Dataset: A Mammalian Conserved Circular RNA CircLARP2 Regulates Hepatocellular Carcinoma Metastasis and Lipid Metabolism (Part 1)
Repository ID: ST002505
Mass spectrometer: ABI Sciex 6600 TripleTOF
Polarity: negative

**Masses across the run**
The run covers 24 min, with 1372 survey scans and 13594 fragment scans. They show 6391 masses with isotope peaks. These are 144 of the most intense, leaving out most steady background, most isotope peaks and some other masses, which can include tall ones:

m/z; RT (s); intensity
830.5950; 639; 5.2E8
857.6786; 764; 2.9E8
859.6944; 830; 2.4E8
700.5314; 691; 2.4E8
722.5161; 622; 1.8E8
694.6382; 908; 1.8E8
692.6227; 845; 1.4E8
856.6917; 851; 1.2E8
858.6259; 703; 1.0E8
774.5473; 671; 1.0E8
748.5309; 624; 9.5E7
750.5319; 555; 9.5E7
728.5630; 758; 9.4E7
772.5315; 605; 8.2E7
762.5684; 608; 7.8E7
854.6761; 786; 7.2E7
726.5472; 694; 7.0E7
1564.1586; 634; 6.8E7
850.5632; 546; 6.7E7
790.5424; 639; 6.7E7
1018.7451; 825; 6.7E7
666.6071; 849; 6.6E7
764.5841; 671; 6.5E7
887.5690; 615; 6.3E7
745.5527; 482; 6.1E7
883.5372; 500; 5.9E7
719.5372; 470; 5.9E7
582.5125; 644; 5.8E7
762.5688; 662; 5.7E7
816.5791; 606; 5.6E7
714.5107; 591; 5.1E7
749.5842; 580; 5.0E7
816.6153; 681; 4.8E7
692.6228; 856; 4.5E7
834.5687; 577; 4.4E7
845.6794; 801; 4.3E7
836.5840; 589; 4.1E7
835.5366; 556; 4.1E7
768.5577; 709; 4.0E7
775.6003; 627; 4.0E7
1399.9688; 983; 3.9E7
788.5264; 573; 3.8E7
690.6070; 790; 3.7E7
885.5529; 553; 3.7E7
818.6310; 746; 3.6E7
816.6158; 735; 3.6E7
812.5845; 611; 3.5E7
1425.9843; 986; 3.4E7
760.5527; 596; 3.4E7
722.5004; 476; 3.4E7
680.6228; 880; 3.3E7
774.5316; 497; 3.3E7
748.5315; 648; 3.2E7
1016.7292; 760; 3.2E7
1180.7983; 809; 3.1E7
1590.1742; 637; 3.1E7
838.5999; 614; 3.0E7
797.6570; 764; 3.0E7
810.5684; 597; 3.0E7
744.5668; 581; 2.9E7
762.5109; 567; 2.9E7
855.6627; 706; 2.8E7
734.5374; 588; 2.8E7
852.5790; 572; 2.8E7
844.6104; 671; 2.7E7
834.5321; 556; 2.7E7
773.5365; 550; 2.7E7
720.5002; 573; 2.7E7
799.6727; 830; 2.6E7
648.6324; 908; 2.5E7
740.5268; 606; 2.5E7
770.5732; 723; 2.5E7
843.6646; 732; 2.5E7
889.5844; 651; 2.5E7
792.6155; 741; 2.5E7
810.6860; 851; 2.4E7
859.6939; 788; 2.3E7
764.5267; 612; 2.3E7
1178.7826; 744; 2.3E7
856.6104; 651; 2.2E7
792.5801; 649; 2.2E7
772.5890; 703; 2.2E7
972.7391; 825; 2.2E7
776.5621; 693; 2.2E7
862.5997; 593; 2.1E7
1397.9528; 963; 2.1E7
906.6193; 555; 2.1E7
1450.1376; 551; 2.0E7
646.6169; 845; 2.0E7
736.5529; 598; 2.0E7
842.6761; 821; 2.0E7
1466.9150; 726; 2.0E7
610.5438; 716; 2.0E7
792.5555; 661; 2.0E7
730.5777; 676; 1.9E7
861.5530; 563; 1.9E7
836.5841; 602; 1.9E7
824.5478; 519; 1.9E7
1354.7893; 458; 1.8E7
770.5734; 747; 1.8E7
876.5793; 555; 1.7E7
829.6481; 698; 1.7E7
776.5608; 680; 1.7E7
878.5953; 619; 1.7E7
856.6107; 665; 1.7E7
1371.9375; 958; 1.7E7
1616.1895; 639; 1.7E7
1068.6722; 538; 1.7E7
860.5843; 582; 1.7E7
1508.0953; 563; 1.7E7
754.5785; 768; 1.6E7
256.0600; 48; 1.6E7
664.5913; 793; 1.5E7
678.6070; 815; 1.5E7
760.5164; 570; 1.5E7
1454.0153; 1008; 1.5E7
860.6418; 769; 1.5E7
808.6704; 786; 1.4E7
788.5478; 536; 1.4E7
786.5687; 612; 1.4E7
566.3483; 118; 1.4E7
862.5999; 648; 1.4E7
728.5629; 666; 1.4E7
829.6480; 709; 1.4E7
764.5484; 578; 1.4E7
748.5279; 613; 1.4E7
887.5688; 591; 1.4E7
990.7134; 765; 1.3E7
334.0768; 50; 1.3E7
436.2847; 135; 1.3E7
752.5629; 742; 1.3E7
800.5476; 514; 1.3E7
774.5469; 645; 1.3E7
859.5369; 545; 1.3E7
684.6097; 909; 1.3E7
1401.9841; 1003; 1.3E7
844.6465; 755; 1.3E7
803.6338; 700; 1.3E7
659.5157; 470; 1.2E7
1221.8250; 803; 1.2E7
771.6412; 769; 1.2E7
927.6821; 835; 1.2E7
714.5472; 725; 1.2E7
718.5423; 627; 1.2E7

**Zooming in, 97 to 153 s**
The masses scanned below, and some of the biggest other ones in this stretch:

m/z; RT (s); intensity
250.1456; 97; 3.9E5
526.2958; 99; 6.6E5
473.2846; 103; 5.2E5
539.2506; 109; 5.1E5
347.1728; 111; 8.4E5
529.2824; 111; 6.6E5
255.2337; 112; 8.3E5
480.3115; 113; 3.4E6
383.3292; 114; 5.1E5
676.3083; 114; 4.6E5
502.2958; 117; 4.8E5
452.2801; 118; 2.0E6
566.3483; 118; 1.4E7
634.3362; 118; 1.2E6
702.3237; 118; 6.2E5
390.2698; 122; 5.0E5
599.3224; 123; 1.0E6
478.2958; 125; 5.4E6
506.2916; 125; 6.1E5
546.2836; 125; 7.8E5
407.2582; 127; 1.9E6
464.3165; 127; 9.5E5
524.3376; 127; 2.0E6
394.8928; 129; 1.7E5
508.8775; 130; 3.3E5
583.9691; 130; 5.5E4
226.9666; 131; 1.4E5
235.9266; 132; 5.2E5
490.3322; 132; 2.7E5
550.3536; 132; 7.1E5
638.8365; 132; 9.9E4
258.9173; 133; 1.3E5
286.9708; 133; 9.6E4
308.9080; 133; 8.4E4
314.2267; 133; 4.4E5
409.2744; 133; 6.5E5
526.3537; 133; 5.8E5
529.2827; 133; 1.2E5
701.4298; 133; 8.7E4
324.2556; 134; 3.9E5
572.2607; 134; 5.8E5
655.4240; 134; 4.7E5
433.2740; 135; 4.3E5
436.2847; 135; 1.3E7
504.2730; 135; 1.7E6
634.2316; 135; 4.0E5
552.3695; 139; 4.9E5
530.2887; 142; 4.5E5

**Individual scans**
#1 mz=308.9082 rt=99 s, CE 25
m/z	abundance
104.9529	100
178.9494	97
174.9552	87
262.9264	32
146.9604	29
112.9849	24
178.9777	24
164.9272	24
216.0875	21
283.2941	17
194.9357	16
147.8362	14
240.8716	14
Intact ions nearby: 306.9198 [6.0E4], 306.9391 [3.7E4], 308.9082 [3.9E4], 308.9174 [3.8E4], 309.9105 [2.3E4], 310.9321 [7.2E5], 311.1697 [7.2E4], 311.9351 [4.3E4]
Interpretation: Likely inorganic or metal-containing ion.

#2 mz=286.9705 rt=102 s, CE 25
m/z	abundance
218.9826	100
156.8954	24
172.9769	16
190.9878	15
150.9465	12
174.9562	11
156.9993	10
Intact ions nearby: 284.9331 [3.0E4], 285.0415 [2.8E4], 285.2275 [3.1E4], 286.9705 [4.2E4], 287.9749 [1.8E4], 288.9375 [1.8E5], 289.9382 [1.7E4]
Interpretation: Likely inorganic or metal-containing ion.

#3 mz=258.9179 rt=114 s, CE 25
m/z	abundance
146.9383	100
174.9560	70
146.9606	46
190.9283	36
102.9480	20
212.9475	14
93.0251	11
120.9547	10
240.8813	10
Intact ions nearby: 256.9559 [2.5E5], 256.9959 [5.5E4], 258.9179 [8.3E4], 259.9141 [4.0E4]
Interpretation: Likely inorganic or metal-containing ion.

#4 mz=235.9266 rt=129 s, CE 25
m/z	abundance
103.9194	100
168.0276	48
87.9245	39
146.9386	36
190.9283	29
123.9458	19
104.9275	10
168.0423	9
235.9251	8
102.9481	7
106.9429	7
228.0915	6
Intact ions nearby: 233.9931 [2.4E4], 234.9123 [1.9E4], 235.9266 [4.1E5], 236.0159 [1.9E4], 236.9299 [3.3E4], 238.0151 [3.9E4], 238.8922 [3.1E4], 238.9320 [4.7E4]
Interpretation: Likely inorganic or metal-containing ion.

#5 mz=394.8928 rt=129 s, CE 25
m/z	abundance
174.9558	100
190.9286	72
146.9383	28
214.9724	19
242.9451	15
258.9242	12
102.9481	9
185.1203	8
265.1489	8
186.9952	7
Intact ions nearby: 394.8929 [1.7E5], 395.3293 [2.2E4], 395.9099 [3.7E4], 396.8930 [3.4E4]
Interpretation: Likely inorganic or metal-containing ion.

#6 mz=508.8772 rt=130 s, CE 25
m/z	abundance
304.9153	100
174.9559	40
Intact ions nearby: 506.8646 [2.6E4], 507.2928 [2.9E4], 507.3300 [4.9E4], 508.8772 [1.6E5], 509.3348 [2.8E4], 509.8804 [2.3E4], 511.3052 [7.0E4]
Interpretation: Likely inorganic or metal-containing ion.

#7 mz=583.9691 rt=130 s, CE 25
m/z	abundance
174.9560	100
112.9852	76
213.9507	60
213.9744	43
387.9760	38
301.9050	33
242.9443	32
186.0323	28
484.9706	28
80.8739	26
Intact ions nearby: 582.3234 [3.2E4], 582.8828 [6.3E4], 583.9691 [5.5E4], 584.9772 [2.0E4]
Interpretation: Likely inorganic or metal-containing ion.

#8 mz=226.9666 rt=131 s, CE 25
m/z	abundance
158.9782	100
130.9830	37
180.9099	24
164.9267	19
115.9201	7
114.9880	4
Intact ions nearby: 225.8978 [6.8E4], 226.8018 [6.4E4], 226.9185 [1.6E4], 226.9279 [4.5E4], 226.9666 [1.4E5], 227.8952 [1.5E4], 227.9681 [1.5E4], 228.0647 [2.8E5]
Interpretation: Likely inorganic or metal-containing ion.

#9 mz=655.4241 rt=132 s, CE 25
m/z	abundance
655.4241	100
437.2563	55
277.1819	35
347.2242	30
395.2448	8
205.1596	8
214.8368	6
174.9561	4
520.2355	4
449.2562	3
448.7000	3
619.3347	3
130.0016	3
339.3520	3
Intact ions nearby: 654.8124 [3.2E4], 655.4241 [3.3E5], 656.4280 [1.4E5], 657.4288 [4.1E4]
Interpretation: Tentatively CC(C)(C)c1cc(CCC(=O)OCC(CO)(CO)COC(=O)CCc2cc(C(C)(C)C)c(O)c(C(C)(C)C)c2)cc(C(C)(C)C)c1O (C39H60O8, [M-H]-). Likely class: Benzene and substituted derivatives.
Annotated peaks: m/z 205.1596 C14H21O-; m/z 277.1819 C17H25O3-; m/z 347.2242 C21H31O4-; m/z 395.2448 C22H35O6-; m/z 437.2563 C24H37O7-; m/z 449.2562 C25H37O7-; m/z 655.4241 C39H59O8- (precursor)
Candidates for C39H60O8 [M-H]-, with the chance of each: 0.63 CC(C)(C)c1cc(CCC(=O)OCC(CO)(CO)COC(=O)CCc2cc(C(C)(C)C)c(O)c(C(C)(C)C)c2)cc(C(C)(C)C)c1O; 0.37 other

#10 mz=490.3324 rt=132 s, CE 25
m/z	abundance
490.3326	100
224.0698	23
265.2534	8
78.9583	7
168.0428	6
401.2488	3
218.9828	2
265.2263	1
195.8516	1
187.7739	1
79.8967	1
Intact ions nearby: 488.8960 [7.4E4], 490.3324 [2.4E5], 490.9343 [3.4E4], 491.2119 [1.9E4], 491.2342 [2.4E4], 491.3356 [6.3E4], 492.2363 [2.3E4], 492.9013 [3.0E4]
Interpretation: Ion formula C25H49NO6P-; adduct and structure open. Likely class: Glycerophospholipids.
Annotated peaks: m/z 168.0428 C4H11NO4P-; m/z 224.0698 C7H15NO5P-; m/z 490.3326 C25H49NO6P- (precursor)

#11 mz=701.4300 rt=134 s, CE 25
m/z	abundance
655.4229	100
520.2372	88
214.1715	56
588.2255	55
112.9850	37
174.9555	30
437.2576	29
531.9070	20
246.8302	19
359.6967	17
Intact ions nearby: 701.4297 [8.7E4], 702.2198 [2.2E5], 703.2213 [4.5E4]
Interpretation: Appears at about the same time as scan 9, and the two masses fit one molecule, C39H60O8, as [M-H]- there and [M+HCOO]- here. The ion is then C40H61O10-.

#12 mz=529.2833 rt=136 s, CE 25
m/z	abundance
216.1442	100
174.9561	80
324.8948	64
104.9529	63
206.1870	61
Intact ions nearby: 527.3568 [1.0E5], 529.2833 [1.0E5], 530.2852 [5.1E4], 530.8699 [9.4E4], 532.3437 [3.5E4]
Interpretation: Ion formula probably C30H41O8-. This scan alone may not settle the call. Some main peaks are unassigned, so the spectrum may be mixed.

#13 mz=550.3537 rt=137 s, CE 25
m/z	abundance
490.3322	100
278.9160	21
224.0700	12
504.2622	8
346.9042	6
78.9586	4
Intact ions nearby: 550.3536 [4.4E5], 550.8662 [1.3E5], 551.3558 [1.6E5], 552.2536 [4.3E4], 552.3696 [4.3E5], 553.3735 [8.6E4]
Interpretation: Tentatively the lipid LPC O-18:2 (C26H52NO6P, [M+HCOO]-).
Annotated peaks: m/z 78.9586 O3P-; m/z 224.0700 C7H15NO5P-; m/z 490.3322 C25H49NO6P-

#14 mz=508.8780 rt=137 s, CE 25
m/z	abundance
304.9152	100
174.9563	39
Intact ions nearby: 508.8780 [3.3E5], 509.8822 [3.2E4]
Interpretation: Likely inorganic or metal-containing ion.

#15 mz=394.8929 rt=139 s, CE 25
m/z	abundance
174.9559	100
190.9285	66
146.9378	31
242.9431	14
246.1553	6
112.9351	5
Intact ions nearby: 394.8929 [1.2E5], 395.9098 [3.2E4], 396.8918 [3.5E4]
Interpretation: Likely inorganic or metal-containing ion.

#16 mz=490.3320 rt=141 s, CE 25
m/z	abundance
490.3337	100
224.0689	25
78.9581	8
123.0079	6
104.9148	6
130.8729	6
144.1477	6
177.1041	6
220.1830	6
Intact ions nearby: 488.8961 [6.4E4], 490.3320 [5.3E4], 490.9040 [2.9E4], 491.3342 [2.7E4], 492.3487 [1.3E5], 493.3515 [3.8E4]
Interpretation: Elutes with scan 13, which has this ion among its fragments, so it may be a piece formed before the scan. From this scan alone: Ion formula C25H49NO6P-; adduct and structure open. This scan alone may not settle the call.

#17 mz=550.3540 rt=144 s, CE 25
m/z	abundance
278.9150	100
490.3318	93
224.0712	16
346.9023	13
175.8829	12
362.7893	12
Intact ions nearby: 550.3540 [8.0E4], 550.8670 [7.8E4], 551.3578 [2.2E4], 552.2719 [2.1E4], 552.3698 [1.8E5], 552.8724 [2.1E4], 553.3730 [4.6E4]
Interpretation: Ion formula probably C27H53NO8P-. This scan alone may not settle the call. Some main peaks are unassigned, so the spectrum may be mixed.

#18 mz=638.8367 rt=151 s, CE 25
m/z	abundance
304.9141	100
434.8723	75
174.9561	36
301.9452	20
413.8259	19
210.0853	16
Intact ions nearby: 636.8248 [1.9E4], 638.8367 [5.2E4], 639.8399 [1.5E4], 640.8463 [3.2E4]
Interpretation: Likely inorganic or metal-containing ion.

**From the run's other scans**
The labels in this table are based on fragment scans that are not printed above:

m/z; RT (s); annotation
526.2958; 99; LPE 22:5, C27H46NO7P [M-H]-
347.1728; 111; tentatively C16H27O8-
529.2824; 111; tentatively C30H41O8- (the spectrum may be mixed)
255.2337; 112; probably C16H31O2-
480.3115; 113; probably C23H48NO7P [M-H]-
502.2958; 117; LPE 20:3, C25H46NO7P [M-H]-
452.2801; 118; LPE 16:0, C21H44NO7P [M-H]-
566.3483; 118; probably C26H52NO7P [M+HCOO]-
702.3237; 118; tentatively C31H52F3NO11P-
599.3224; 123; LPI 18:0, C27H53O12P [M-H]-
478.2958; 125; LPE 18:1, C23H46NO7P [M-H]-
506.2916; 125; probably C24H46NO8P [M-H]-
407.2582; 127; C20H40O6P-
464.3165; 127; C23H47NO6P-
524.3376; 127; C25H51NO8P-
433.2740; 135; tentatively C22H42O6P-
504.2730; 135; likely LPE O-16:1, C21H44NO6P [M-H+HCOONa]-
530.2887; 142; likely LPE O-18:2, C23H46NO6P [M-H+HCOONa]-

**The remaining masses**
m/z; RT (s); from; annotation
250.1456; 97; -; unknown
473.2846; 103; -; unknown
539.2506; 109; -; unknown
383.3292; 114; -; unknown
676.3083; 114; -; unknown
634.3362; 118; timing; probably [M+HCOO+HCOONa]- of the molecule that gives 566.3483 (C26H52NO7P)
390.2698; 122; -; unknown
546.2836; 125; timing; probably [M-H+HCOONa]- of the molecule that gives 478.2958 (LPE 18:1)
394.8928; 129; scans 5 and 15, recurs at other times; probably an inorganic or metal-containing ion (perhaps background, or a peak's tail)
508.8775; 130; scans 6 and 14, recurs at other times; probably an inorganic or metal-containing ion (perhaps background, or a peak's tail)
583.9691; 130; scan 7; probably an inorganic or metal-containing ion
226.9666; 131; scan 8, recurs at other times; probably an inorganic or metal-containing ion (perhaps background, or a peak's tail)
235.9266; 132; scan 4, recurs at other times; probably an inorganic or metal-containing ion (perhaps background, or a peak's tail)
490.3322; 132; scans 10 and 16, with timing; C25H49NO6P-, probably an in-source fragment of the molecule that gives 550.3536 (tentatively LPC O-18:2)
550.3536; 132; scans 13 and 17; tentatively LPC O-18:2, C26H52NO6P [M+HCOO]-
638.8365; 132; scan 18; probably an inorganic or metal-containing ion
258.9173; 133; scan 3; probably an inorganic or metal-containing ion
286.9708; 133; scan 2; probably an inorganic or metal-containing ion
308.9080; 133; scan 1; probably an inorganic or metal-containing ion
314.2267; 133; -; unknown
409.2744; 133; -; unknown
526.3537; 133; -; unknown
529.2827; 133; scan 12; tentatively C30H41O8- (the spectrum may be mixed)
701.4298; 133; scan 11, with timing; probably [M+HCOO]- of the molecule that gives 655.4240 (C39H60O8), usually a lab contaminant
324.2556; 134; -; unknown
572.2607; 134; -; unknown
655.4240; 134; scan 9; tentatively CC(C)(C)c1cc(CCC(=O)OCC(CO)(CO)COC(=O)CCc2cc(C(C)(C)C)c(O)c(C(C)(C)C)c2)cc(C(C)(C)C)c1O, C39H60O8 [M-H]-, usually a lab contaminant
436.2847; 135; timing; probably [M-H]- of the molecule that gives 504.2730 (likely LPE O-16:1)
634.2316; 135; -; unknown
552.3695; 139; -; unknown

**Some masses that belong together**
- At 118 s, 2 masses probably come from one molecule, C26H52NO7P: 566.3483 [M+HCOO]- and 634.3362 [M+HCOO+HCOONa]-.
- At 125 s, 2 masses probably come from one molecule, LPE 18:1 (C23H46NO7P): 478.2958 [M-H]- and 546.2836 [M-H+HCOONa]-.
- At 132 s, 2 masses probably come from one molecule, tentatively LPC O-18:2 (C26H52NO6P): 550.3536 [M+HCOO]- and 490.3322 fragment.
- At 134 s, 2 masses probably come from one molecule, tentatively CC(C)(C)c1cc(CCC(=O)OCC(CO)(CO)COC(=O)CCc2cc(C(C)(C)C)c(O)c(C(C)(C)C)c2)cc(C(C)(C)C)c1O (C39H60O8), usually a lab contaminant: 655.4240 [M-H]- and 701.4298 [M+HCOO]-.
- At 135 s, 2 masses probably come from one molecule, likely LPE O-16:1 (C21H44NO6P): 504.2730 [M-H+HCOONa]- and 436.2847 [M-H]-.